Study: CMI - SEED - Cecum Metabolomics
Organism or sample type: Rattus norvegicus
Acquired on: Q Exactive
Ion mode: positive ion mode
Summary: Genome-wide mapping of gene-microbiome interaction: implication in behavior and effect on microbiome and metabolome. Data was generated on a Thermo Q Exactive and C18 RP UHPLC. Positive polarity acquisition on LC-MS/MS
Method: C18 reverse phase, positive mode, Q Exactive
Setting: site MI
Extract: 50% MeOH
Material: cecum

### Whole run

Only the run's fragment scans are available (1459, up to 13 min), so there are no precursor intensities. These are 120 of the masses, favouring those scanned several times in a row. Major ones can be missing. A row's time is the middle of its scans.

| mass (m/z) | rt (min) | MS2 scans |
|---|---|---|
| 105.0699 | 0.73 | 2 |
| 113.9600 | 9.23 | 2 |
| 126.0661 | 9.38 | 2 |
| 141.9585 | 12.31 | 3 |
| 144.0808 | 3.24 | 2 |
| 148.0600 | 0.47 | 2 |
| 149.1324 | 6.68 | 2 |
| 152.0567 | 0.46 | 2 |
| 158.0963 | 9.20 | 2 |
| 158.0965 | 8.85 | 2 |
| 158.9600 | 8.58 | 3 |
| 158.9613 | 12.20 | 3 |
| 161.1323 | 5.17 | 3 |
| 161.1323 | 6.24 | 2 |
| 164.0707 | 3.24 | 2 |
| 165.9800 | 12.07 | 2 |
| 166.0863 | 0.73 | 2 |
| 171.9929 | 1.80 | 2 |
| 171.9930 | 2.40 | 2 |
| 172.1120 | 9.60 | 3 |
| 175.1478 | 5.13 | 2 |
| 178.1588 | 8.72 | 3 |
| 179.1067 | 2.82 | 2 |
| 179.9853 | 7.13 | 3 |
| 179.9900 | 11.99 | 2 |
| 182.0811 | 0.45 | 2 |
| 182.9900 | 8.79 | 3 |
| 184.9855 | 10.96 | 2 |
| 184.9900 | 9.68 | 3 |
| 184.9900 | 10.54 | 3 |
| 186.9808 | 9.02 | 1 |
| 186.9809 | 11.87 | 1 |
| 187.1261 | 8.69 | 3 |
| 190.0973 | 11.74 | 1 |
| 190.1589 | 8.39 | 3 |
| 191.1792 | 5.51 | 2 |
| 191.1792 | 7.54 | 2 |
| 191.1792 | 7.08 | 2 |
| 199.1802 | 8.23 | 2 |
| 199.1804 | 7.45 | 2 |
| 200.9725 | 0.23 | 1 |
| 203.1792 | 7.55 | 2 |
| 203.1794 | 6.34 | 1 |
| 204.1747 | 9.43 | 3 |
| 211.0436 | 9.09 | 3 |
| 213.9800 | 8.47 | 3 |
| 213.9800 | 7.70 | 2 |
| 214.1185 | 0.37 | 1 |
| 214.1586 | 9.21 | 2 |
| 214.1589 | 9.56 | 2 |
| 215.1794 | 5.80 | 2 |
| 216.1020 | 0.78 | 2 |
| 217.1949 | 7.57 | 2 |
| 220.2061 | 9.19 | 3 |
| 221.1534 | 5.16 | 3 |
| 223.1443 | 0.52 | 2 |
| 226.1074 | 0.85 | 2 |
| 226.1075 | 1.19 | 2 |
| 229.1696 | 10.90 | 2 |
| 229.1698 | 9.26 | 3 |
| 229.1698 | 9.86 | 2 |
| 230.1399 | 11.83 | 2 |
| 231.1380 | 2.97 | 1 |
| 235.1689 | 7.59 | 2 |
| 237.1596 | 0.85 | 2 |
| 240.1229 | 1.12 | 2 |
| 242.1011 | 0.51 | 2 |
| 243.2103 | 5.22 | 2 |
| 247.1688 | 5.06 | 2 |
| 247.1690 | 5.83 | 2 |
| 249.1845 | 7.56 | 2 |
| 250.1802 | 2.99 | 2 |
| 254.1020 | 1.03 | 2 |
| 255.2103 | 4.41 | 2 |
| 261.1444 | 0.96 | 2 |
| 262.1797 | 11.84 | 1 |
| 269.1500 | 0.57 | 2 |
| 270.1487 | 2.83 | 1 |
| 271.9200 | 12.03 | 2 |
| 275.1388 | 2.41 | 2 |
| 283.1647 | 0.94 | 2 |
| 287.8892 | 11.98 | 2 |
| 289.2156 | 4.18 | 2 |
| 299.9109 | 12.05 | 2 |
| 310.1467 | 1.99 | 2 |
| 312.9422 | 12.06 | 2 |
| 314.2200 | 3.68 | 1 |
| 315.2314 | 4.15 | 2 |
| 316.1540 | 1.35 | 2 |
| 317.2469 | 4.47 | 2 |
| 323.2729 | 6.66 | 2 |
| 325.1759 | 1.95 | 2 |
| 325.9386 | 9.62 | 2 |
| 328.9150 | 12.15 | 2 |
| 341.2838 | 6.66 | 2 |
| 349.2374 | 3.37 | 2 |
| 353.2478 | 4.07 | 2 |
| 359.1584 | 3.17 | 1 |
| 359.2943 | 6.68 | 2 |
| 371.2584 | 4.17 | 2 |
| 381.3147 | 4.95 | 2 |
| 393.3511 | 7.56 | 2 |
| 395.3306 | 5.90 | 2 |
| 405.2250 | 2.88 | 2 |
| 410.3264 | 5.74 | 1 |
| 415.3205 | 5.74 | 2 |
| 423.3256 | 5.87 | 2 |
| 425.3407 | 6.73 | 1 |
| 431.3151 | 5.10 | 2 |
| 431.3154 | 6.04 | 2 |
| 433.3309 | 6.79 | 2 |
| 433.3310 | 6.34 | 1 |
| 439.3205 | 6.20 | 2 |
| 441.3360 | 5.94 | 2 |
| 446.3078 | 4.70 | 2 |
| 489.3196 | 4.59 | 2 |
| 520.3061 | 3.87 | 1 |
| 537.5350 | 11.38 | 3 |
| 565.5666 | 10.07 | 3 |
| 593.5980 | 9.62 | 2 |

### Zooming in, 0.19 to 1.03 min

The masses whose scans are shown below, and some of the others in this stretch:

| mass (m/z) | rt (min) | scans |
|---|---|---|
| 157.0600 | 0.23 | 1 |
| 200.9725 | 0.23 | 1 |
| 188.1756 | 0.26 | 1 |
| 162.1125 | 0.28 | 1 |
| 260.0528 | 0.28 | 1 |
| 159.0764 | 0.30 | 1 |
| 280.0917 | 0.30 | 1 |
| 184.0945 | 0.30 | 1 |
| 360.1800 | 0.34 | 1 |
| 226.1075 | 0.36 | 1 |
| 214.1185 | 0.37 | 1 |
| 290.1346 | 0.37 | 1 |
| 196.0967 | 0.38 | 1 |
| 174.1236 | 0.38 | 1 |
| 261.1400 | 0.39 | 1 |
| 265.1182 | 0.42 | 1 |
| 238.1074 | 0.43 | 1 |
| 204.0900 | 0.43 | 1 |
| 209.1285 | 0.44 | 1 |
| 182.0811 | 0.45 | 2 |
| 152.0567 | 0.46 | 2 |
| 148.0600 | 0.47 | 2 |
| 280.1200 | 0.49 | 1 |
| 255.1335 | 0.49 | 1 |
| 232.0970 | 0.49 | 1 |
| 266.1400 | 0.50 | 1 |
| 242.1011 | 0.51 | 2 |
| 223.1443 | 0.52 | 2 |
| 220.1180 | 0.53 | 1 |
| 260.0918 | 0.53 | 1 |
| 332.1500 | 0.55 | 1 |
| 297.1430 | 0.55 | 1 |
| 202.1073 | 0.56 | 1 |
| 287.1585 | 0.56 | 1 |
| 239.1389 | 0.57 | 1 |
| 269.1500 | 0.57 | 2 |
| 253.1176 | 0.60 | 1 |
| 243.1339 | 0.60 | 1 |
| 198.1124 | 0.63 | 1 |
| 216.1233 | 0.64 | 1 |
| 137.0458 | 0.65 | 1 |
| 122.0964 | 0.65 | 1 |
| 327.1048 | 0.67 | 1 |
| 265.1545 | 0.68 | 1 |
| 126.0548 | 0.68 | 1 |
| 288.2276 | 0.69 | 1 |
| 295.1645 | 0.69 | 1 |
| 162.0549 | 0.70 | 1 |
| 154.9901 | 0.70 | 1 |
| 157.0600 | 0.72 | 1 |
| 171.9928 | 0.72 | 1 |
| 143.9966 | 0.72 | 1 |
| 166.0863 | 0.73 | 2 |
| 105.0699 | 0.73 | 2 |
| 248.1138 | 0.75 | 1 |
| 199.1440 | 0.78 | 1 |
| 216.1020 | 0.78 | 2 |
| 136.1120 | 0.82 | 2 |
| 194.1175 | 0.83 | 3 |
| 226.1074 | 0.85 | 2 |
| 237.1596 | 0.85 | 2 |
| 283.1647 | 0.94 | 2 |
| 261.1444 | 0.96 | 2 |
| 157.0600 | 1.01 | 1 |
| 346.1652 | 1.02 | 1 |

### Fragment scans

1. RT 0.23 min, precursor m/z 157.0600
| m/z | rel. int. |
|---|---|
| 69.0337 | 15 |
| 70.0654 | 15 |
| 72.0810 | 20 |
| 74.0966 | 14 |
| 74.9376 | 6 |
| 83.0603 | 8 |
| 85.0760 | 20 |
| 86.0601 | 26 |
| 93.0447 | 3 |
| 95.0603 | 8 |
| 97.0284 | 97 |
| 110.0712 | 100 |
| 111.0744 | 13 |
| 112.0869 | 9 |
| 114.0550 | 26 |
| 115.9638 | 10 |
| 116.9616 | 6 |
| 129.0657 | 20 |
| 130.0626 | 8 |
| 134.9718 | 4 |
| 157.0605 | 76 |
Composition C6H9N2O3+; not identified further. May be an in-source fragment. (p = 0.94).
Peak assignments: 69.0337: C4H5O+ (loss of C2H4N2O2); 70.0654: C4H8N+ (loss of C2HNO3); 83.0603: C4H7N2+ (loss of C2H2O3); 85.0760: C4H9N2+ (loss of C2O3); 86.0601: C4H8NO+ (loss of C2HNO2); 95.0603: C5H7N2+ (loss of CH2O3); 97.0284: C5H5O2+ (loss of CH4N2O); 114.0550: C5H8NO2+ (loss of HNCO); 129.0657: C5H9N2O2+ (loss of CO); 157.0605: C6H9N2O3+ (precursor)

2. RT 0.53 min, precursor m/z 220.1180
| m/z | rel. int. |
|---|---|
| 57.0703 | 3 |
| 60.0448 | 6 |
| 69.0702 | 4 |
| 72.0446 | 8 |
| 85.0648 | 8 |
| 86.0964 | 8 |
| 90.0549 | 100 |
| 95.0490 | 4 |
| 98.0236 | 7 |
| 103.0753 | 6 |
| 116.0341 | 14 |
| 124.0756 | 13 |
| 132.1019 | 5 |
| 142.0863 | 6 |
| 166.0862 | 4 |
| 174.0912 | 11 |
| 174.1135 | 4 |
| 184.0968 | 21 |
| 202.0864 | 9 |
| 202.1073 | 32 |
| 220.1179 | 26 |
pantothenic acid, C9H17NO5, [M+H]+, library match (level 2). SMILES CC(C)(CO)C(O)C(=O)NCCC(=O)O. Class: Organooxygen compounds.
Peak assignments: 57.0703: C4H9+; 69.0702: C5H9+; 72.0446: C3H6NO+; 85.0648: C5H9O+; 86.0964: C5H12N+; 90.0549: C3H8NO2+; 95.0490: C6H7O+; 98.0236: C4H4NO2+; 103.0753: C5H11O2+ from *C(O)C(C)(C)CO; 116.0341: C4H6NO3+ from *C(=O)NCCC(=O)O; 124.0756: C7H10NO+; 142.0863: C7H12NO2+ (loss of C2H6O3); 166.0862: C9H12NO2+ (loss of 3 H2O); 184.0968: C9H14NO3+ (loss of 2 H2O); 202.1073: C9H16NO4+ (loss of H2O); 220.1179: C9H18NO5+ (precursor)

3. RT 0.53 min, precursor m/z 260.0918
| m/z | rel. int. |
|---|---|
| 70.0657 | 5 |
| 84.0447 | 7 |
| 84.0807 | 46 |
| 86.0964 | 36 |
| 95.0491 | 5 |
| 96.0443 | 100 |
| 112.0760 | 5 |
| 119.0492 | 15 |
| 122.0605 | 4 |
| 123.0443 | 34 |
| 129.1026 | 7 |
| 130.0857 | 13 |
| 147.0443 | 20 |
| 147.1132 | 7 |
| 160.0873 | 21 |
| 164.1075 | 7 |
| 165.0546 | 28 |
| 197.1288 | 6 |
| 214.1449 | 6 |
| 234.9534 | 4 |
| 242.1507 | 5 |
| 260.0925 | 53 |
Tentative composition C14H14NO4+. (p = 0.56).
Peak assignments: 70.0657: C4H8N+; 84.0447: C4H6NO+; 95.0491: C6H7O+; 96.0443: C5H6NO+; 112.0760: C6H10NO+; 119.0492: C8H7O+; 122.0605: C7H8NO+; 123.0443: C7H7O2+; 147.0443: C9H7O2+; 160.0873: C11H12O+•; 165.0546: C9H9O3+ (loss of C5H5NO); 260.0925: C14H14NO4+ (precursor)
Possible structures for C14H14NO4 [M]+ (probability): O=C(O)C(Cc1ccc(O)cc1)[n+]1cccc(O)c1 (in silico) 12%; something else 88%

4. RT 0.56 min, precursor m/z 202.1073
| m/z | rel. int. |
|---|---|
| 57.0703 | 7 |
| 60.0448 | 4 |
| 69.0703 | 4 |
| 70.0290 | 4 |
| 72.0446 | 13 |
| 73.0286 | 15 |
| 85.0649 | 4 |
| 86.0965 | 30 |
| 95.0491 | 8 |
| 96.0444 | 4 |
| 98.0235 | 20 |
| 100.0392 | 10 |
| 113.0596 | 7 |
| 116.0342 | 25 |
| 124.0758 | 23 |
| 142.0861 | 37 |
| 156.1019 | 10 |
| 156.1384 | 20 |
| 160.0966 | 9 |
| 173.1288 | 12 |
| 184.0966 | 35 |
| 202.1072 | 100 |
Elutes with scan 2, and the two masses fit one molecule, C9H17NO5, as [M+H]+ there and [M+H-H2O]+ here. That would make the ion C9H16NO4+.
Peak assignments: 57.0703: C4H9+; 60.0448: C2H6NO+; 69.0703: C5H9+; 70.0290: C3H4NO+; 72.0446: C3H6NO+; 73.0286: C3H5O2+; 85.0649: C5H9O+; 86.0965: C5H12N+; 95.0491: C6H7O+; 96.0444: C5H6NO+; 98.0235: C4H4NO2+; 100.0392: C4H6NO2+; 113.0596: C6H9O2+ (loss of C3H7NO2); 116.0342: C4H6NO3+ (loss of C5H10O); 124.0758: C7H10NO+ (loss of C2H6O3); 142.0861: C7H12NO2+ (loss of C2H4O2); 156.1019: C8H14NO2+ (loss of CH2O2); 160.0966: C7H14NO3+ (loss of C2H2O); 184.0966: C9H14NO3+ (loss of H2O); 202.1072: C9H16NO4+ (precursor)

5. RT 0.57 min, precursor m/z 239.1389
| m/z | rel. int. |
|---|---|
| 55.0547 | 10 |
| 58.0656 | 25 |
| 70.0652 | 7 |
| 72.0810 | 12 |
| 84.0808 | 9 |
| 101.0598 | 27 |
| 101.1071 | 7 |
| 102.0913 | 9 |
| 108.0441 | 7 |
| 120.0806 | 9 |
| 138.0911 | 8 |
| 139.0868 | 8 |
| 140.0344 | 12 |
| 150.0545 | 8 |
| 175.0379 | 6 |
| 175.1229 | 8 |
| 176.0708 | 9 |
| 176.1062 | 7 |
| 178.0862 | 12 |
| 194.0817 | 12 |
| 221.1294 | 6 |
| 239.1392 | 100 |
Composition C12H19N2O3+; not identified further. (p = 0.99).
Peak assignments: 55.0547: C4H7+; 58.0656: C3H8N+; 70.0652: C4H8N+; 72.0810: C4H10N+; 84.0808: C5H10N+; 101.0598: C5H9O2+; 101.1071: C5H13N2+; 102.0913: C5H12NO+; 108.0441: C6H6NO+; 120.0806: C8H10N+; 138.0911: C8H12NO+; 139.0868: C7H11N2O+; 140.0344: C6H6NO3+ (loss of C6H13N); 150.0545: C8H8NO2+ (loss of C4H11NO); 175.1229: C11H15N2+ (loss of CH2O2 + H2O); 176.0708: C10H10NO2+; 176.1062: C11H14NO+ (loss of CH5NO2); 178.0862: C10H12NO2+ (loss of C2H7NO); 194.0817: C10H12NO3+ (loss of C2H7N); 239.1392: C12H19N2O3+ (precursor)

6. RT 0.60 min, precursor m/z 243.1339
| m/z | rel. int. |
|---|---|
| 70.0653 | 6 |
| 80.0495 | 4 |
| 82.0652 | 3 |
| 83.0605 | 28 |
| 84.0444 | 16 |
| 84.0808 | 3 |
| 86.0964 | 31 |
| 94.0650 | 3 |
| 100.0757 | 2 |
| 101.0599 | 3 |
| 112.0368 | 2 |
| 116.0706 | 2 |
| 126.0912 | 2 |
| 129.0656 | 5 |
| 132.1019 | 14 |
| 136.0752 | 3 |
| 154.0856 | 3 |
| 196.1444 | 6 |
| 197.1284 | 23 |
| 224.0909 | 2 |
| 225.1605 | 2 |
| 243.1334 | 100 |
Composition C11H19N2O4+; not identified further. (p = 1.00).
Peak assignments: 70.0653: C4H8N+; 80.0495: C5H6N+; 82.0652: C5H8N+; 83.0605: C4H7N2+; 84.0444: C4H6NO+; 84.0808: C5H10N+; 86.0964: C5H12N+; 94.0650: C6H8N+; 100.0757: C5H10NO+; 101.0599: C5H9O2+; 116.0706: C5H10NO2+; 126.0912: C7H12NO+; 129.0656: C5H9N2O2+; 132.1019: C6H14NO2+; 136.0752: C8H10NO+; 154.0856: C8H12NO2+ (loss of C3H7NO2); 197.1284: C10H17N2O2+ (loss of CH2O2); 243.1334: C11H19N2O4+ (precursor)

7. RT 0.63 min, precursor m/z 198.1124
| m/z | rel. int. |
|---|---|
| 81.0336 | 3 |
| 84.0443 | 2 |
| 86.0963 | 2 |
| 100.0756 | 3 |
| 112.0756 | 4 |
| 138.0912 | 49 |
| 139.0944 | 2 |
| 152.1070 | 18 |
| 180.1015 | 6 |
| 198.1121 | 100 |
Composition C10H16NO3+; not identified further. (p = 1.00).
Peak assignments: 81.0336: C5H5O+; 86.0963: C5H12N+; 100.0756: C5H10NO+ (loss of C5H6O2); 112.0756: C6H10NO+ (loss of C4H6O2); 138.0912: C8H12NO+ (loss of C2H4O2); 152.1070: C9H14NO+ (loss of CH2O2); 180.1015: C10H14NO2+ (loss of H2O); 198.1121: C10H16NO3+ (precursor)

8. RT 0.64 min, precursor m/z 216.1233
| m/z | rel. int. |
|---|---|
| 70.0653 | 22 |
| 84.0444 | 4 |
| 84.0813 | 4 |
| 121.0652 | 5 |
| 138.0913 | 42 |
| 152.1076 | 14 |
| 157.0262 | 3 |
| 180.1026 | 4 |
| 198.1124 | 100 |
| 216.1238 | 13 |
C10H18NO4+; most likely C10H17NO4 as [M+H]+. No structure assigned. (p = 0.93).
Peak assignments: 70.0653: C4H8N+; 84.0813: C5H10N+; 121.0652: C8H9O+; 138.0913: C8H12NO+ (loss of C2H6O3); 152.1076: C9H14NO+ (loss of CH2O2 + H2O); 180.1026: C10H14NO2+ (loss of 2 H2O); 198.1124: C10H16NO3+ (loss of H2O); 216.1238: C10H18NO4+ (precursor)

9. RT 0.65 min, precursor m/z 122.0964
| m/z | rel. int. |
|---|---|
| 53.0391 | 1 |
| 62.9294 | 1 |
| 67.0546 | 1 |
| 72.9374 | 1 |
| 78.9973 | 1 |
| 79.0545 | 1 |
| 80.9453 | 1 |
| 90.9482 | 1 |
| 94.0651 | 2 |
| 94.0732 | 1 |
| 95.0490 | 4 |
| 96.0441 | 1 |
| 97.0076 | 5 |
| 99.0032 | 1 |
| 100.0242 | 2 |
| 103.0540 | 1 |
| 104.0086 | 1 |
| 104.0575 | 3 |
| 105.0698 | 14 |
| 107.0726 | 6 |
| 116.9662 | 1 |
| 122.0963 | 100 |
Composition C8H12N+; not identified further. (p = 1.00). Class: Benzene and substituted derivatives.
Peak assignments: 53.0391: C4H5+ (loss of C4H7N); 67.0546: C5H7+ (loss of C3H5N); 79.0545: C6H7+ (loss of C2H5N); 94.0651: C6H8N+ (loss of C2H4); 105.0698: C8H9+ (loss of NH3); 107.0726: C7H9N+•; 122.0963: C8H12N+ (precursor)
Possible structures for C8H11N [M+H]+ (probability): 2,6-Xylidine, Cc1cccc(C)c1N 12%; something else 88%

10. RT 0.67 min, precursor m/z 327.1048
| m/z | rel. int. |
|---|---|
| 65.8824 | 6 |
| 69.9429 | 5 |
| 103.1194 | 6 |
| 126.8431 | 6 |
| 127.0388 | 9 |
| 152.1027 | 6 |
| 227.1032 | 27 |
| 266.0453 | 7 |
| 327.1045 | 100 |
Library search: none. Formula: undetermined. Low-mass fragments fit 127.0388 C6H7O3+.

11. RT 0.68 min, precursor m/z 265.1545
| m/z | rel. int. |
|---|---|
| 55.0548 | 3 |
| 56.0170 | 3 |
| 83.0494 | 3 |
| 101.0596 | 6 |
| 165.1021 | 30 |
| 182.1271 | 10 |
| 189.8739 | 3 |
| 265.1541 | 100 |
Tentative composition C14H21N2O3+. (p = 0.59).
Peak assignments: 55.0548: C4H7+; 83.0494: C5H7O+; 101.0596: C5H9O2+; 165.1021: C9H13N2O+; 265.1541: C14H21N2O3+ (precursor)

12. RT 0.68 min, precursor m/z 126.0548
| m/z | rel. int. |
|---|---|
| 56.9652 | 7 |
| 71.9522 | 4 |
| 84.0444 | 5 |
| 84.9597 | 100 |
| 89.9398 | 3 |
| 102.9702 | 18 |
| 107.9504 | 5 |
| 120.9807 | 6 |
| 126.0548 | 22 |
Composition C6H8NO2+; not identified further. A better scan would help confirm this. Much of the strong signal is not assigned to this ion.

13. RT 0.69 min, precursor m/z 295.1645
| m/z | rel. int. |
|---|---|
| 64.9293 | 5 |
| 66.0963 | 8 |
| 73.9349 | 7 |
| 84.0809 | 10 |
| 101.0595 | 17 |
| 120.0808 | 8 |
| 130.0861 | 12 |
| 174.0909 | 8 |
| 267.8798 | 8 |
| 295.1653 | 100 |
Composition C15H23N2O4+; not identified further. (p = 0.93). Class: Carboxylic acids and derivatives. A better scan would help confirm this.
Peak assignments: 84.0809: C5H10N+; 101.0595: C5H9O2+; 120.0808: C8H10N+; 130.0861: C6H12NO2+; 174.0909: C11H12NO+; 295.1653: C15H23N2O4+ (precursor)
Possible structures for C15H22N2O4 [M+H]+ (probability): NCCCCC(NC(Cc1ccccc1)C(=O)O)C(=O)O 40%; CC(O)C(C)C(N)C(=O)NC(Cc1ccccc1)C(=O)O 5%; something else 55%

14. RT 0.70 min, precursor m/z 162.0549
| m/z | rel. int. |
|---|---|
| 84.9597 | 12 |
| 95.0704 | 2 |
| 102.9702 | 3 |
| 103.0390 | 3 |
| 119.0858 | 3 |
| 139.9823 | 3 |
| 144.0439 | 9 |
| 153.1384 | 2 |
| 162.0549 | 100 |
Composition C9H8NO2+; not identified further.

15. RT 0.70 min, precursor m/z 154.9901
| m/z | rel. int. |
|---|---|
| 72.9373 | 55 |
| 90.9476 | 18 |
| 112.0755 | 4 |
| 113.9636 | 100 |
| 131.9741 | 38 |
Reads as inorganic or metal-containing ion. (p = 0.80)

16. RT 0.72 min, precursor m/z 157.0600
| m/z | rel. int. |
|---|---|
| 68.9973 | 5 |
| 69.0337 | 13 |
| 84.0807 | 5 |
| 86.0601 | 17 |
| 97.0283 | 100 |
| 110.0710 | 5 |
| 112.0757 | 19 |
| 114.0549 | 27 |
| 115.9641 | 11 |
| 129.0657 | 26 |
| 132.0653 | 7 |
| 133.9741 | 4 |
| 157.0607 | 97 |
C6H9N2O3+; most likely C6H8N2O3 as [M+H]+. No structure assigned. (p = 0.97). Class: Diazines.
Peak assignments: 68.9973: C3HO2+ (loss of C3H8N2O); 69.0337: C4H5O+ (loss of C2H4N2O2); 86.0601: C4H8NO+ (loss of C2HNO2); 97.0283: C5H5O2+ (loss of CH4N2O); 114.0549: C5H8NO2+ (loss of HNCO); 129.0657: C5H9N2O2+ (loss of CO); 157.0607: C6H9N2O3+ (precursor)
Possible structures for C6H8N2O3 [M+H]+ (probability): 5-ethyl-1,3-diazinane-2,4,6-trione, CCC1C(=O)NC(=O)NC1=O 44%; 6-(hydroxymethylidene)-5-methyl-1,3-diazinane-2,4-dione, CC1C(=O)NC(=O)NC1=CO 9%; 4-methyl-2,6-dioxo-1,3-diazinane-5-carbaldehyde, CC1NC(=O)NC(=O)C1C=O 4%; something else 43%

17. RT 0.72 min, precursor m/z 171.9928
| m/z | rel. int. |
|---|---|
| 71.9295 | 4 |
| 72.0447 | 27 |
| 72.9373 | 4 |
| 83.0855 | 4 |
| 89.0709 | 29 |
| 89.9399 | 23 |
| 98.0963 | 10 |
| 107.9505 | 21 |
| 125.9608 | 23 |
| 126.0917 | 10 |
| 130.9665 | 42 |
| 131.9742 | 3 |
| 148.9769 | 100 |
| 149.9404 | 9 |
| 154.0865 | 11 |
Reads as inorganic or metal-containing ion. (p = 0.80)

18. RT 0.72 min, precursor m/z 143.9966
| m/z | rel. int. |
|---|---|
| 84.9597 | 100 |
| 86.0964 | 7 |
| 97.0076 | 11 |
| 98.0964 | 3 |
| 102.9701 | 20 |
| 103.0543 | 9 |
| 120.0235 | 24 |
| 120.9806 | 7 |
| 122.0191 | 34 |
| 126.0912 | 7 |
Reads as inorganic or metal-containing ion. A better scan would help confirm this. (p = 0.78)

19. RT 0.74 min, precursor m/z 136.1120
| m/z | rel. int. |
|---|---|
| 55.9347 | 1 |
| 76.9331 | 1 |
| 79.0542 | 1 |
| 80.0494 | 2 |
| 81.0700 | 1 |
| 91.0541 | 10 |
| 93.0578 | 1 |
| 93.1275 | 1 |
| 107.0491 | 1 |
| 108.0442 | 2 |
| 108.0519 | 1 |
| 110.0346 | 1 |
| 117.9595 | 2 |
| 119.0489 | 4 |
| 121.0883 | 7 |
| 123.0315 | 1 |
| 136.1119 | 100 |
Composition C9H14N+; not identified further. (p = 1.00).
Peak assignments: 79.0542: C6H7+ (loss of C3H7N); 80.0494: C5H6N+ (loss of C4H8); 81.0700: C6H9+ (loss of C3H5N); 91.0541: C7H7+ (loss of C2H7N); 121.0883: C8H11N+•; 136.1119: C9H14N+ (precursor)

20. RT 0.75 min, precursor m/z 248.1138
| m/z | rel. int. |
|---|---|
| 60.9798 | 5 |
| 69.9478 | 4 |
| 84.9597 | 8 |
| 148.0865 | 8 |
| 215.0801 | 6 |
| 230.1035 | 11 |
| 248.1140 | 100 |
C11H14N5O2+; most likely C11H13N5O2 as [M+H]+. No structure assigned. A better scan would help confirm this. (p = 0.71).
Peak assignments: 148.0865: C8H10N3+; 215.0801: C10H9N5O+•; 230.1035: C11H12N5O+ (loss of H2O); 248.1140: C11H14N5O2+ (precursor)

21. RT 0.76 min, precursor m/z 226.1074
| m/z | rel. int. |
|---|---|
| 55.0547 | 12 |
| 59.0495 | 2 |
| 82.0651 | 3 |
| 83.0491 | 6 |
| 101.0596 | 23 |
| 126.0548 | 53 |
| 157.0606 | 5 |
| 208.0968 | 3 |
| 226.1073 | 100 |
Tentative composition C11H16NO4+. (p = 0.63).
Peak assignments: 55.0547: C4H7+; 82.0651: C5H8N+; 83.0491: C5H7O+; 101.0596: C5H9O2+; 126.0548: C6H8NO2+; 208.0968: C11H14NO3+ (loss of H2O); 226.1073: C11H16NO4+ (precursor)
Possible structures for C11H15NO4 [M+H]+ (probability): 5-(3-hydroxy-2-methyl-4-oxo-1-pyridinyl)pentanoic acid, Cc1c(O)c(=O)ccn1CCCCC(=O)O 35%; something else 65%

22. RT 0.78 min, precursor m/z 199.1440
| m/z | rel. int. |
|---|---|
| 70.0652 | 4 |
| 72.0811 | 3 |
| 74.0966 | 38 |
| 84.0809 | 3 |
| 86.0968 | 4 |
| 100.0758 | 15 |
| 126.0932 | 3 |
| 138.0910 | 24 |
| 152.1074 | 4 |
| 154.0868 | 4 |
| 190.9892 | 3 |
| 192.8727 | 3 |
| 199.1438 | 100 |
Composition C10H19N2O2+; not identified further. (p = 0.99).
Peak assignments: 70.0652: C4H8N+; 72.0811: C4H10N+; 74.0966: C4H12N+; 84.0809: C5H10N+; 86.0968: C5H12N+; 100.0758: C5H10NO+ (loss of C5H9NO); 138.0910: C8H12NO+ (loss of C2H7NO); 152.1074: C9H14NO+ (loss of CH5NO); 154.0868: C8H12NO2+ (loss of C2H7N); 199.1438: C10H19N2O2+ (precursor)
Possible structures for C10H15NO2 [M+NH4]+ (probability): Etilefrine, CCNCC(O)c1cccc(O)c1 23%; something else 77%

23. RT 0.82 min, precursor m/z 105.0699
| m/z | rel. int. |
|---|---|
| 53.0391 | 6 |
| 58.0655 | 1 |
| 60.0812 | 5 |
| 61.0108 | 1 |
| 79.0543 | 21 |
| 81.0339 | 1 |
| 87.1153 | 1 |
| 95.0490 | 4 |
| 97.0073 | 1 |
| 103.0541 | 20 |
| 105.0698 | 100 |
Composition C8H9+; not identified further.

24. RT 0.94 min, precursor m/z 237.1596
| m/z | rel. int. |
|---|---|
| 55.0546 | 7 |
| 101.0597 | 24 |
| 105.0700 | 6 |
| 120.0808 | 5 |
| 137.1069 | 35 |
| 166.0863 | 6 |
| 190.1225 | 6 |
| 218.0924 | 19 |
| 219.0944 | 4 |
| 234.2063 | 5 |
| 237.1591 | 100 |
Tentative composition C13H21N2O2+. A better scan would help confirm this. (p = 0.88).
Peak assignments: 55.0546: C4H7+; 101.0597: C5H9O2+; 105.0700: C8H9+; 120.0808: C8H10N+; 137.1069: C8H13N2+; 166.0863: C9H12NO2+ (loss of C4H9N); 190.1225: C12H16NO+ (loss of CH5NO); 237.1591: C13H21N2O2+ (precursor)

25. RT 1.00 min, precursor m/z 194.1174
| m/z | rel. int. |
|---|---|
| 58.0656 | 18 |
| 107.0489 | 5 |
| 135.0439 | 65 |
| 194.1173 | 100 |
[M]+ of C11H16NO2; best candidate, uncertain: (4-carboxyphenyl)methyl-trimethylazanium, C[N+](C)(C)Cc1ccc(C(=O)O)cc1. (p = 0.58).
Peak assignments: 58.0656: C3H8N+; 107.0489: C7H7O+ (loss of C4H9NO); 135.0439: C8H7O2+ (loss of C3H9N); 194.1173: C11H16NO2+ (precursor)
Possible structures for C11H16NO2 [M]+ (probability): (4-carboxyphenyl)methyl-trimethylazanium, C[N+](C)(C)Cc1ccc(C(=O)O)cc1 58%; (3-carboxyphenyl)methyl-trimethylazanium, C[N+](C)(C)Cc1cccc(C(=O)O)c1 6%; something else 36%

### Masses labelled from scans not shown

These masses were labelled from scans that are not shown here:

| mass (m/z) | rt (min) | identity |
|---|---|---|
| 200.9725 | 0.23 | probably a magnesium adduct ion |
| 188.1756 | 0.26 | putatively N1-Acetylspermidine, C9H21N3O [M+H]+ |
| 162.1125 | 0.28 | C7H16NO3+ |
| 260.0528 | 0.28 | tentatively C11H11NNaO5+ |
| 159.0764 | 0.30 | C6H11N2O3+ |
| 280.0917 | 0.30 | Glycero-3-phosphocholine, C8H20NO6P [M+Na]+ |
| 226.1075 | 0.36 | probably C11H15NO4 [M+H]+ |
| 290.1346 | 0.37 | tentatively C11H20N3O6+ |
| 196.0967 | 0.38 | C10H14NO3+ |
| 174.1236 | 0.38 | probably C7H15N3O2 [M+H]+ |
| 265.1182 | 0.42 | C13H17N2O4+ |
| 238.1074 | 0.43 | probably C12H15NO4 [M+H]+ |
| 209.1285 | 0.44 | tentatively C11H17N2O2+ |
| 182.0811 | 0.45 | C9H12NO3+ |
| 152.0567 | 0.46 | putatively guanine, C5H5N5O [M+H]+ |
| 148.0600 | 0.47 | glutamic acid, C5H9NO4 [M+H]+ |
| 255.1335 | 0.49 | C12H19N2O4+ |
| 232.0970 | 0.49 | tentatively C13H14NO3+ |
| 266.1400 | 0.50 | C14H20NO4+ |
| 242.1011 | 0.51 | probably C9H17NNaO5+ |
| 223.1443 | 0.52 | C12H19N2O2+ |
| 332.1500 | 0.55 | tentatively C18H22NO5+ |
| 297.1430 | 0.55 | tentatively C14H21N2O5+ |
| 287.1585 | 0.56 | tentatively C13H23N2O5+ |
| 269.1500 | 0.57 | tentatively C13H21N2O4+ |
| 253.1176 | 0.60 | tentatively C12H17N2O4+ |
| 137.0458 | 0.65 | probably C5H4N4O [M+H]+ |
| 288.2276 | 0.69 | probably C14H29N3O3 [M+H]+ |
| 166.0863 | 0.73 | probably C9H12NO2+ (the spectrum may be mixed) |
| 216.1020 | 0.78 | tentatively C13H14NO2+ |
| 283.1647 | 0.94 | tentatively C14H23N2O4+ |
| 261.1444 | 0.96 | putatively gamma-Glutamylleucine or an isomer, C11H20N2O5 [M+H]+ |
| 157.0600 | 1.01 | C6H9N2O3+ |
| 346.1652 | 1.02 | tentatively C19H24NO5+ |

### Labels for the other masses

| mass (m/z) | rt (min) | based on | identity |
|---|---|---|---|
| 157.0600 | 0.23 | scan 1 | probably C6H9N2O3+ |
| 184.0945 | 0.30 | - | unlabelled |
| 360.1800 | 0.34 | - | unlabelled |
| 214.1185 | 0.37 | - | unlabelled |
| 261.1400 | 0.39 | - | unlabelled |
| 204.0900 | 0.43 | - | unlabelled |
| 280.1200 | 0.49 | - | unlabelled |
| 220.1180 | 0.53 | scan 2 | putatively pantothenic acid, C9H17NO5 [M+H]+ |
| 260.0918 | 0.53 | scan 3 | tentatively C14H14NO4+ |
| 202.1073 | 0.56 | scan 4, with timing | probably [M+H-H2O]+ of the molecule that gives 220.1180 (putatively pantothenic acid) |
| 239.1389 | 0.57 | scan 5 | C12H19N2O3+ |
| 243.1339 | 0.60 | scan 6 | C11H19N2O4+ |
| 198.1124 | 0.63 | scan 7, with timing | probably [M+H-H2O]+ of the molecule that gives 216.1233 (C10H17NO4) |
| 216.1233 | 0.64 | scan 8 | probably C10H17NO4 [M+H]+ |
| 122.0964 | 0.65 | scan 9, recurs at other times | C8H12N+ (perhaps background, or a peak's tail) |
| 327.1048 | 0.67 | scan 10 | unlabelled |
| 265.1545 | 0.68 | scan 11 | tentatively C14H21N2O3+ |
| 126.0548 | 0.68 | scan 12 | probably C6H8NO2+ (the spectrum may be mixed) |
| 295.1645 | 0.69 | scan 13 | probably C15H23N2O4+ |
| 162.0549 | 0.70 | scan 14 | probably C9H8NO2+ |
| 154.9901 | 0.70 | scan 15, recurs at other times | probably an inorganic or metal-containing ion (perhaps background, or a peak's tail) |
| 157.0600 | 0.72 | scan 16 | probably C6H8N2O3 [M+H]+ |
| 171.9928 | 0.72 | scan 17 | probably an inorganic or metal-containing ion |
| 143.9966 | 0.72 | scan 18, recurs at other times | probably an inorganic or metal-containing ion (perhaps background, or a peak's tail) |
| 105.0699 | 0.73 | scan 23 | probably C8H9+ |
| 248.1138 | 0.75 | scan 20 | probably C11H13N5O2 [M+H]+ |
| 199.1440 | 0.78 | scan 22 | C10H19N2O2+ |
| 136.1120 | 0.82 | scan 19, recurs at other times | C9H14N+ (perhaps background, or a peak's tail) |
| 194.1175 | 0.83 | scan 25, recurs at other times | tentatively (4-carboxyphenyl)methyl-trimethylazanium, C11H16NO2 [M]+, usually a lab contaminant (perhaps background, or a peak's tail) |
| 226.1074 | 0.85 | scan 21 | tentatively C11H16NO4+ |
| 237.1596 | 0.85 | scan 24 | tentatively C13H21N2O2+ |

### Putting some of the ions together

- At 0.53 min, 2 masses probably come from one molecule, putatively pantothenic acid (C9H17NO5): 220.1180 [M+H]+ and 202.1073 [M+H-H2O]+.
- At 0.64 min, 2 masses probably come from one molecule, C10H17NO4: 216.1233 [M+H]+ and 198.1124 [M+H-H2O]+.